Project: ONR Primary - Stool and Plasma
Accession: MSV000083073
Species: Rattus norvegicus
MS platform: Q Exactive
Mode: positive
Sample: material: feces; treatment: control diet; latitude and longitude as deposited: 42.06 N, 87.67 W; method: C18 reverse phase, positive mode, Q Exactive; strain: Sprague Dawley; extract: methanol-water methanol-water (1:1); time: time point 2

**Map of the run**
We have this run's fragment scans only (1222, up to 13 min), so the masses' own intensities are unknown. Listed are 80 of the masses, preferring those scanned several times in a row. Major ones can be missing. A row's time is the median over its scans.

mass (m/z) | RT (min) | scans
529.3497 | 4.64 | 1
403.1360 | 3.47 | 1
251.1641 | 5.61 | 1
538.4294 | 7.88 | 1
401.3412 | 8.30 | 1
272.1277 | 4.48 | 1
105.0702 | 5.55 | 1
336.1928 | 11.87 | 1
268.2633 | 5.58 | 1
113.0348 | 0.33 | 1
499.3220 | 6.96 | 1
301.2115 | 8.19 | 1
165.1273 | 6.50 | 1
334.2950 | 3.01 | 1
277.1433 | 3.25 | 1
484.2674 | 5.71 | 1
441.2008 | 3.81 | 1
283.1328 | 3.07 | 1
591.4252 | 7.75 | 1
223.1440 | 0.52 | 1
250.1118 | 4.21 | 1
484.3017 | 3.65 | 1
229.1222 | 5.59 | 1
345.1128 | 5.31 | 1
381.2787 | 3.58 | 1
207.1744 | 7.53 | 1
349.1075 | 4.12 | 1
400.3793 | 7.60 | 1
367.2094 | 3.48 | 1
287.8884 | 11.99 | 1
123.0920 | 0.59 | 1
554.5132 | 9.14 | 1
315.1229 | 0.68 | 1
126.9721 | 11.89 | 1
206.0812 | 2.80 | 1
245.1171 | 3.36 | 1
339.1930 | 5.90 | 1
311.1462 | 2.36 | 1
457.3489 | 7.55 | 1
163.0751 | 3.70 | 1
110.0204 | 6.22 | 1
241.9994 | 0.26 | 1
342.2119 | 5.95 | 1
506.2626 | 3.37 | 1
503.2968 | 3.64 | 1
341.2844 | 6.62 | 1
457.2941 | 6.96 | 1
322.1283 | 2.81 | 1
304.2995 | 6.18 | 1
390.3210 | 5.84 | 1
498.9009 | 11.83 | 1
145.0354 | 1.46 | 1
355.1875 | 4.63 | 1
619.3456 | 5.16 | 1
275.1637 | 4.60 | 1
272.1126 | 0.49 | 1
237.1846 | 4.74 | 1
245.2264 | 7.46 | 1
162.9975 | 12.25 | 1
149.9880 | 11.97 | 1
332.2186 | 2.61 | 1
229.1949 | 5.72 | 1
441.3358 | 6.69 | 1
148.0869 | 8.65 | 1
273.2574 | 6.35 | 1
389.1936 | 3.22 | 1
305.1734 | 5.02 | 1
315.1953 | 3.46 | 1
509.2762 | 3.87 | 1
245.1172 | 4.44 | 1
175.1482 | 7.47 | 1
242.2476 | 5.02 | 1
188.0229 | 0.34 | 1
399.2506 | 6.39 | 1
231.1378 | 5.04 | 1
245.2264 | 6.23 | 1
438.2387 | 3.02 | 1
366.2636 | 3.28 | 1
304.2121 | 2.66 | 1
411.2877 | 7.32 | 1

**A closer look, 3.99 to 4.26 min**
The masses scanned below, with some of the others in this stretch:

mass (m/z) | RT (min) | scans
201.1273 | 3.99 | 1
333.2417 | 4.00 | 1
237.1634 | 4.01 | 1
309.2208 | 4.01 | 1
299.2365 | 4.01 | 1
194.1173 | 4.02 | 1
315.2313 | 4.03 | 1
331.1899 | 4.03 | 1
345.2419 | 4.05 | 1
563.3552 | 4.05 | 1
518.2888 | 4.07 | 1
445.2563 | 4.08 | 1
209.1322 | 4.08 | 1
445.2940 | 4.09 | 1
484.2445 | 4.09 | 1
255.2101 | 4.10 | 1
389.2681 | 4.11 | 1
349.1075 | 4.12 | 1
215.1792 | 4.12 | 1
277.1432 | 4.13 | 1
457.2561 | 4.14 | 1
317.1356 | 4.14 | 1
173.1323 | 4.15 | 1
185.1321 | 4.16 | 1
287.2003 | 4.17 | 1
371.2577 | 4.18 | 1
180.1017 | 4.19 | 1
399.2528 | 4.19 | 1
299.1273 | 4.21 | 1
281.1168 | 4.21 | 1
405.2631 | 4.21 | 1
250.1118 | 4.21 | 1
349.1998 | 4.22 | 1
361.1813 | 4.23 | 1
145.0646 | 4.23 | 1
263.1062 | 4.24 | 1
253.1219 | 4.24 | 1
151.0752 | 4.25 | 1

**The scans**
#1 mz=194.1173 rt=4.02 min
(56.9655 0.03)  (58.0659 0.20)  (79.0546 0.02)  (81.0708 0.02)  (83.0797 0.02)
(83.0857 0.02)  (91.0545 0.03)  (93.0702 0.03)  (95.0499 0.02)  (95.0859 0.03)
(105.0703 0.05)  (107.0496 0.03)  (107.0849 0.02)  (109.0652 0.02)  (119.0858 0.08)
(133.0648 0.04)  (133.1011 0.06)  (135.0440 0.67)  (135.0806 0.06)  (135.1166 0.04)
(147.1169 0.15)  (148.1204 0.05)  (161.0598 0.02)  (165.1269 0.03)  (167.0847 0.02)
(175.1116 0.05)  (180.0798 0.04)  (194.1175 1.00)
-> Composition C11H16NO2+; not identified further. This scan alone may not settle the call. Estimated probability 0.94.
Annotated peaks: 58.0659 = C3H8N+; 95.0859 = C7H11+ (C4H5NO2 lost); 105.0703 = C8H9+ (C3H7NO2 lost); 107.0496 = C7H7O+ (C4H9NO lost); 119.0858 = C9H11+ (C2H5NO2 lost); 133.0648 = C9H9O+ (C2H7NO lost); 133.1011 = C10H13+ (CH3NO2 lost); 135.0440 = C8H7O2+ (C3H9N lost); 135.0806 = C9H11O+ (C2H5NO lost); 135.1166 = C10H15+ (CHNO2 lost); 194.1175 = C11H16NO2+ (precursor)

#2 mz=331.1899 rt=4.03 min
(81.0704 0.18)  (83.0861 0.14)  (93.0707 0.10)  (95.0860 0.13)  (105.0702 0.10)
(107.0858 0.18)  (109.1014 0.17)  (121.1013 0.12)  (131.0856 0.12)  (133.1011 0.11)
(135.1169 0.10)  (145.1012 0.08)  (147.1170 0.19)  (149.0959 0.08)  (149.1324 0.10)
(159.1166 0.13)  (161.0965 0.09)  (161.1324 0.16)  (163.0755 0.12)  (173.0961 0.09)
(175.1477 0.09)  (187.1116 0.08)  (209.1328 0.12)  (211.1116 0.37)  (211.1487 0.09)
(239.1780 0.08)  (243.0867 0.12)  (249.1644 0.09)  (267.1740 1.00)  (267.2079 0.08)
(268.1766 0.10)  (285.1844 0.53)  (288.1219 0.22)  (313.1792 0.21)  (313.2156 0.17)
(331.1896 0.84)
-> Likely formula C20H26O4 ([M+H]+, ion C20H27O4+). Estimated probability 0.83.
Annotated peaks: 81.0704 = C6H9+; 83.0861 = C6H11+; 93.0707 = C7H9+; 95.0860 = C7H11+; 105.0702 = C8H9+; 107.0858 = C8H11+; 109.1014 = C8H13+; 121.1013 = C9H13+; 131.0856 = C10H11+; 133.1011 = C10H13+; 135.1169 = C10H15+; 145.1012 = C11H13+; 147.1170 = C11H15+; 149.0959 = C10H13O+; 149.1324 = C11H17+; 159.1166 = C12H15+; 161.0965 = C11H13O+; 161.1324 = C12H17+; 163.0755 = C10H11O2+; 173.0961 = C12H13O+; 175.1477 = C13H19+; 187.1116 = C13H15O+; 209.1328 = C16H17+; 211.1116 = C15H15O+; 211.1487 = C16H19+; 249.1644 = C19H21+; 267.1740 = C19H23O+ (CH2O2 + H2O lost); 331.1896 = C20H27O4+ (precursor)
Ranked candidates for C20H26O4 [M+H]+: 15-Hydroxy-7-oxodehydroabietic acid, CC(C)(O)c1ccc2c(c1)C(=O)CC1C(C)(C(=O)O)CCCC21C, p=34%; C=C1C(=O)C23CCC4C(C)(C(=O)O)CCCC4(C)C2=CCC1(O)C3, p=9%; C=C(CO)c1ccc2c(c1)C(O)CC1C(C)(C(=O)O)CCCC21C, p=7%; C=C1C(=O)C23CC1CC=C2C1(C)CCCC(C)(C(=O)O)C1C(O)C3, p=4%; other, p=46%

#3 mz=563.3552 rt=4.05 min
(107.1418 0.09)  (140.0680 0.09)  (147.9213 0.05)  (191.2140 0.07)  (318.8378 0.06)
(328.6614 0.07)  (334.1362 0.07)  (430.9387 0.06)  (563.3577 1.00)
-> Best ion formula, uncertain: C30H52NaO8+. This scan alone may not settle the call.

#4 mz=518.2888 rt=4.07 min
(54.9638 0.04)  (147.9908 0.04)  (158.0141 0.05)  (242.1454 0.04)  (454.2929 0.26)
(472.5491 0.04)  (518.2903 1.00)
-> Best ion formula, uncertain: C27H45NNaO5S+. This scan alone may not settle the call. Estimated probability 0.68.
Annotated peaks: 454.2929 = C26H41NNaO4+ (CH4OS lost); 518.2903 = C27H45NNaO5S+ (precursor)

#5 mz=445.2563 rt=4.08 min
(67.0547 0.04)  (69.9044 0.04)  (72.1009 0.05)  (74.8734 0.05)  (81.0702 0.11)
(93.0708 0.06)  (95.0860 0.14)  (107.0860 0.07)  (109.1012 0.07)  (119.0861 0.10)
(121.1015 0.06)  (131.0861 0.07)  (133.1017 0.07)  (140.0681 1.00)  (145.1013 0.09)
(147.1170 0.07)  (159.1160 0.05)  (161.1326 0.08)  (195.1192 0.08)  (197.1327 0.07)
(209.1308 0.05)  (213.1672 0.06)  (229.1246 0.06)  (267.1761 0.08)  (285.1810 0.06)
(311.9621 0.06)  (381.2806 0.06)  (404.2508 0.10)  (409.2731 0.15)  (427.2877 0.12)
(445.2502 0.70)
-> Low-mass fragments fit 161.1326 C12H17+, 147.1170 C11H15+, 145.1013 C11H13+, 133.1017 C10H13+, 131.0861 C10H11+, 121.1015 C9H13+, 119.0861 C9H11+, 109.1012 C8H13+, 107.0860 C8H11+, 95.0860 C7H11+, 81.0702 C6H9+. Formula: undetermined. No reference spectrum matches.

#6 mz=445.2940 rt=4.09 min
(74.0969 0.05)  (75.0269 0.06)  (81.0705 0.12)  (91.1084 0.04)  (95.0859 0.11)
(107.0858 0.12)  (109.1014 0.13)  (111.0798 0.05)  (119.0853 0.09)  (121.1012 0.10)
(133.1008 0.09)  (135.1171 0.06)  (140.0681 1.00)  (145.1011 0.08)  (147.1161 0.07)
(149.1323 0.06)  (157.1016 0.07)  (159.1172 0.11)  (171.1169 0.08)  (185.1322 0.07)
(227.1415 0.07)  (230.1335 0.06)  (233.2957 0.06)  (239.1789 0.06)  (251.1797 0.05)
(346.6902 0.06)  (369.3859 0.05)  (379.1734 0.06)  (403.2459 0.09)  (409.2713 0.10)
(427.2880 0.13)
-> Composition C27H41O5+; not identified further.

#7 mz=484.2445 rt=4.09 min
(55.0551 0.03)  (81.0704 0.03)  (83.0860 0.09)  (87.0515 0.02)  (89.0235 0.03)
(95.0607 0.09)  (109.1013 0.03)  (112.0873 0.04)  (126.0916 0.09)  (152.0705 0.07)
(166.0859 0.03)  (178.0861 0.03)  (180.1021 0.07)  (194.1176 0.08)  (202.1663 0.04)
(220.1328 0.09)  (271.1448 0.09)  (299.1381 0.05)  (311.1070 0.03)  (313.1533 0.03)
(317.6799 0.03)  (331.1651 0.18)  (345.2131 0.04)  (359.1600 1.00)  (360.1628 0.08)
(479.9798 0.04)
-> Composition C26H34N3O6+; not identified further. Estimated probability 0.95. Class: Tetrapyrroles and derivatives. This scan alone may not settle the call.
Annotated peaks: 83.0860 = C6H11+; 95.0607 = C5H7N2+; 126.0916 = C7H12NO+; 152.0705 = C8H10NO2+; 180.1021 = C10H14NO2+; 194.1176 = C11H16NO2+; 220.1328 = C13H18NO2+; 271.1448 = C16H19N2O2+; 331.1651 = C18H23N2O4+; 359.1600 = C19H23N2O5+

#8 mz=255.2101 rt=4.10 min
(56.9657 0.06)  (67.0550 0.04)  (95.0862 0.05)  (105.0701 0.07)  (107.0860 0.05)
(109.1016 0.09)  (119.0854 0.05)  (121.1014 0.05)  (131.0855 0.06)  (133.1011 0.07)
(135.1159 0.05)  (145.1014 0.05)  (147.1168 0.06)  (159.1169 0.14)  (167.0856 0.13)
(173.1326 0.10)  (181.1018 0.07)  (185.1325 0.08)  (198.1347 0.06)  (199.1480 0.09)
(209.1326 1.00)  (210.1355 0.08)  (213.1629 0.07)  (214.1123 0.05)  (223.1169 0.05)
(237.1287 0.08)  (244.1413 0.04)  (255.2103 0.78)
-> Composition C19H27+; not identified further. May be an in-source fragment.

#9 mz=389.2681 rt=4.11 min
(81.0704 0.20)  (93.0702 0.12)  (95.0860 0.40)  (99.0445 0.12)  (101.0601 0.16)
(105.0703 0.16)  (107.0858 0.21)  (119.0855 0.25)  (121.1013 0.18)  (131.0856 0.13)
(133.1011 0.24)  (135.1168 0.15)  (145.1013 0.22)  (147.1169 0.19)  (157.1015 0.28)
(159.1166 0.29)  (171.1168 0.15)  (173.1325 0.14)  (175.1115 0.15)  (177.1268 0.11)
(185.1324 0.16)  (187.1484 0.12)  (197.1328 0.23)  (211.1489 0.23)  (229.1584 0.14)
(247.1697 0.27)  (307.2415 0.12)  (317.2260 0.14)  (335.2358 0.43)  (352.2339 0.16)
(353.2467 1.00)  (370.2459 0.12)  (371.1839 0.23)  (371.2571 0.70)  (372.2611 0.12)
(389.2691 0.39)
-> Composition C24H37O4+; not identified further. Estimated probability 1.00.
Annotated peaks: 81.0704 = C6H9+; 93.0702 = C7H9+; 95.0860 = C7H11+; 99.0445 = C5H7O2+; 101.0601 = C5H9O2+; 105.0703 = C8H9+; 107.0858 = C8H11+; 119.0855 = C9H11+; 121.1013 = C9H13+; 131.0856 = C10H11+; 133.1011 = C10H13+; 135.1168 = C10H15+; 145.1013 = C11H13+; 147.1169 = C11H15+; 157.1015 = C12H13+; 159.1166 = C12H15+; 171.1168 = C13H15+; 173.1325 = C13H17+; 175.1115 = C12H15O+; 177.1268 = C12H17O+; 185.1324 = C14H17+; 187.1484 = C14H19+; 197.1328 = C15H17+; 211.1489 = C16H19+; 229.1584 = C16H21O+; 247.1697 = C16H23O2+; 317.2260 = C24H29+; 389.2691 = C24H37O4+ (precursor)

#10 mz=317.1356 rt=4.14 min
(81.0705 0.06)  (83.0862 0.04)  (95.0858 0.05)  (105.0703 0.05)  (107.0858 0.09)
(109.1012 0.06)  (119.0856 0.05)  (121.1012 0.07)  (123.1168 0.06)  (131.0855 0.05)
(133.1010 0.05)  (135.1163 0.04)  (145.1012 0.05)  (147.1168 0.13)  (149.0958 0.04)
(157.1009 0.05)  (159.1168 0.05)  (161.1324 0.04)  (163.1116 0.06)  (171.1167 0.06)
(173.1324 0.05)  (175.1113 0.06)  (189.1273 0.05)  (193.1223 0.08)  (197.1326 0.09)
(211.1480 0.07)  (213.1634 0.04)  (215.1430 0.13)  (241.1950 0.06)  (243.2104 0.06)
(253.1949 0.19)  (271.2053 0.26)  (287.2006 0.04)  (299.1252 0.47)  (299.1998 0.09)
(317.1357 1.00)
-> Likely formula C16H22O5 ([M+Na]+, ion C16H22NaO5+). Estimated probability 0.78.
Annotated peaks: 81.0705 = C6H9+; 83.0862 = C6H11+; 95.0858 = C7H11+; 105.0703 = C8H9+; 107.0858 = C8H11+; 109.1012 = C8H13+; 119.0856 = C9H11+; 121.1012 = C9H13+; 123.1168 = C9H15+; 131.0855 = C10H11+; 133.1010 = C10H13+; 135.1163 = C10H15+; 145.1012 = C11H13+; 147.1168 = C11H15+; 149.0958 = C10H13O+; 157.1009 = C12H13+; 159.1168 = C12H15+; 161.1324 = C12H17+; 163.1116 = C11H15O+; 171.1167 = C13H15+; 173.1324 = C13H17+; 175.1113 = C12H15O+; 189.1273 = C13H17O+; 193.1223 = C12H17O2+; 197.1326 = C15H17+; 215.1430 = C15H19O+; 299.1252 = C16H20NaO4+ (H2O lost); 317.1357 = C16H22NaO5+ (precursor)

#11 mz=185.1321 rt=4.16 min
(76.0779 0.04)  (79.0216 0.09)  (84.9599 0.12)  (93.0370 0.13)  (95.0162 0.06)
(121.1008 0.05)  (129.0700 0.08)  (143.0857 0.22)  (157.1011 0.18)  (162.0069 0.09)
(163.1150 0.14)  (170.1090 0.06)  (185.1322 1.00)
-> Composition C14H17+; not identified further.

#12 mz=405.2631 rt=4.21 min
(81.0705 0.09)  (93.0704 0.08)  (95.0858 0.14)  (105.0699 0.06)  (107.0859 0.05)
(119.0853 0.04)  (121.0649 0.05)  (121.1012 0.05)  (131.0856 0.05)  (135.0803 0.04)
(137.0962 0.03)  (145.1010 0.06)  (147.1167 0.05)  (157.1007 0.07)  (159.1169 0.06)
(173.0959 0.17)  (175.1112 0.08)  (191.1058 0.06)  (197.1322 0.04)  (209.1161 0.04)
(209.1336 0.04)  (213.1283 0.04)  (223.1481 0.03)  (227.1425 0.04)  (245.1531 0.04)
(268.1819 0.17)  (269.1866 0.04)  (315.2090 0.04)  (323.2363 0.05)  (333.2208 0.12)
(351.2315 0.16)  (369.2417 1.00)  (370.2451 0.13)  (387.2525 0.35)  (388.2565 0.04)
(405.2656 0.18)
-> Likely formula C24H36O5 ([M+H]+, ion C24H37O5+).

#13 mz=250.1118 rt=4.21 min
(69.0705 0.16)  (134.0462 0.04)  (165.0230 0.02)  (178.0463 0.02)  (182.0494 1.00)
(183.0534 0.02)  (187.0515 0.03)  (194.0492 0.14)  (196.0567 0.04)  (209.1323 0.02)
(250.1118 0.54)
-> Tentatively N-(3-methylbut-2-enyl)-2-methylsulfanyl-7H-purin-6-amine, CSc1nc(NCC=C(C)C)c2[nH]cnc2n1 (C11H15N5S, [M+H]+). Estimated probability 0.62.
Annotated peaks: 69.0705 = C5H9+; 134.0462 = C5H4N5+; 182.0494 = C6H8N5S+ (C5H8 lost); 194.0492 = C7H8N5S+ (C4H8 lost); 250.1118 = C11H16N5S+ (precursor)
Ranked candidates for C11H15N5S [M+H]+: N-(3-methylbut-2-enyl)-2-methylsulfanyl-7H-purin-6-amine, CSc1nc(NCC=C(C)C)c2[nH]cnc2n1, p=62%; other, p=38%

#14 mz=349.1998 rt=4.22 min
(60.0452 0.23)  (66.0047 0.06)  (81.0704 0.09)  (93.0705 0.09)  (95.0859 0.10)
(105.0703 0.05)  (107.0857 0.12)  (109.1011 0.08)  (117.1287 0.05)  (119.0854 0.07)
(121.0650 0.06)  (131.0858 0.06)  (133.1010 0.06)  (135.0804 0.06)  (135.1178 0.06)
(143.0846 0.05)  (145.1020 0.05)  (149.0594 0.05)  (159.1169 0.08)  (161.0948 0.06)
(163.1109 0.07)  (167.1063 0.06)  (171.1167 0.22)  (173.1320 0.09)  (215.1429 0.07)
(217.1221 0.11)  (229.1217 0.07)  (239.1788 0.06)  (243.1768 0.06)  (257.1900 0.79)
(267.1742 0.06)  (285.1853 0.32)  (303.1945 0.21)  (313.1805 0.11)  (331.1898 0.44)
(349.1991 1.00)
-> Mass differences fit H2O to 331.1898, 2 H2O to 313.1805, CH2O2 to 303.1945, CH2O2 + H2O to 285.1853. Low-mass fragments fit 171.1167 C13H15+, 159.1169 C12H15+, 145.1020 C11H13+, 135.0804 C9H11O+, 133.1010 C10H13+, 131.0858 C10H11+, 121.0650 C8H9O+, 119.0854 C9H11+, 109.1011 C8H13+, 107.0857 C8H11+, 105.0703 C8H9+, 95.0859 C7H11+, 93.0705 C7H9+, 81.0704 C6H9+. Formula: undetermined. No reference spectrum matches.

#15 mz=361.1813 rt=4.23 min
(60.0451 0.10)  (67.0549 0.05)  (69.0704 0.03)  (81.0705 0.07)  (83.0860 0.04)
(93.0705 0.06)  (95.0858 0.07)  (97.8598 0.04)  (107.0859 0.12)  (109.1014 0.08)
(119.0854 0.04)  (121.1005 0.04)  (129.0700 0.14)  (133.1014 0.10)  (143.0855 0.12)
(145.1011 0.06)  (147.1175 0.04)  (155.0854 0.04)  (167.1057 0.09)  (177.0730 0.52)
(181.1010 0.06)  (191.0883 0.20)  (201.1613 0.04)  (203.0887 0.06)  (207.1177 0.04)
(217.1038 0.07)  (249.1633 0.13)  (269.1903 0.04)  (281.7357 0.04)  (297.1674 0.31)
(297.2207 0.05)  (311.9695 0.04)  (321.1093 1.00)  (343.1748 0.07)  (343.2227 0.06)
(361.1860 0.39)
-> Low-mass fragments fit 145.1011 C11H13+, 143.0855 C11H11+, 133.1014 C10H13+, 129.0700 C10H9+, 109.1014 C8H13+, 107.0859 C8H11+, 95.0858 C7H11+, 93.0705 C7H9+, 81.0705 C6H9+. Formula: undetermined. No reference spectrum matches.

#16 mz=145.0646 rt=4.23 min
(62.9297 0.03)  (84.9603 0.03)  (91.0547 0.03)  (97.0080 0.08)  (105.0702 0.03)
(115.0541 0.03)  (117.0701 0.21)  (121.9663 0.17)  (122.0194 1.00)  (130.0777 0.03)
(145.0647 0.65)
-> Composition C10H9O+; not identified further. This scan alone may not settle the call.

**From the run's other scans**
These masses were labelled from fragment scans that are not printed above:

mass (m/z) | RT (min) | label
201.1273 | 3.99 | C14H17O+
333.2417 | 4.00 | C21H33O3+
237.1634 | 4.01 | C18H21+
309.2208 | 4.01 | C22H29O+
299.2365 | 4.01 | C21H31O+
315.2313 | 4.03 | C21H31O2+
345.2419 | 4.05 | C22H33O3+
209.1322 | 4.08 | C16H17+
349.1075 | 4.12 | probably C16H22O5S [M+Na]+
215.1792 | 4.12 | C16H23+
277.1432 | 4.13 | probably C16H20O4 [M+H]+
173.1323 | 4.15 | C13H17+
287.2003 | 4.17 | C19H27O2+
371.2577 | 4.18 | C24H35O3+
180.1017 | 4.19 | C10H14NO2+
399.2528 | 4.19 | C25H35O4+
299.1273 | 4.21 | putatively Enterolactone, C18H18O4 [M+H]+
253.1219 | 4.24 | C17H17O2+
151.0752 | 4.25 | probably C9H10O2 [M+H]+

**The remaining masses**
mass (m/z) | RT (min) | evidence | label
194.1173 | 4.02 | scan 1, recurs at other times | probably C11H16NO2+ (perhaps background, or a peak's tail)
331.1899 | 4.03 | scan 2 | probably C20H26O4 [M+H]+
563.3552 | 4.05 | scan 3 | tentatively C30H52NaO8+
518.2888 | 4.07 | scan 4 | tentatively C27H45NNaO5S+
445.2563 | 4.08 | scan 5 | unknown
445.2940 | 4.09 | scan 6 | probably C27H41O5+
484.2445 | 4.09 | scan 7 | probably C26H34N3O6+
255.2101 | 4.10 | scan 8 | probably C19H27+
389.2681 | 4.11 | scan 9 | C24H37O4+
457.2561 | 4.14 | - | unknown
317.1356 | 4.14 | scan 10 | probably C16H22O5 [M+Na]+
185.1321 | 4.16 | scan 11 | probably C14H17+
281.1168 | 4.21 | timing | probably [M+H-H2O]+ of the molecule that gives 299.1273 (putatively Enterolactone)
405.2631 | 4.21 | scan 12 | probably C24H36O5 [M+H]+
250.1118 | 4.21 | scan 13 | tentatively N-(3-methylbut-2-enyl)-2-methylsulfanyl-7H-purin-6-amine, C11H15N5S [M+H]+
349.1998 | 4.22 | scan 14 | unknown
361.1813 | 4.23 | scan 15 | unknown
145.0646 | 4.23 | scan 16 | probably C10H9O+
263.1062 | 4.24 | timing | probably [M+H-2H2O]+ of the molecule that gives 299.1273 (putatively Enterolactone)

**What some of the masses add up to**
- At 4.21 min, 3 masses probably come from one molecule, putatively Enterolactone (C18H18O4): 299.1273 [M+H]+, 281.1168 [M+H-H2O]+ and 263.1062 [M+H-2H2O]+.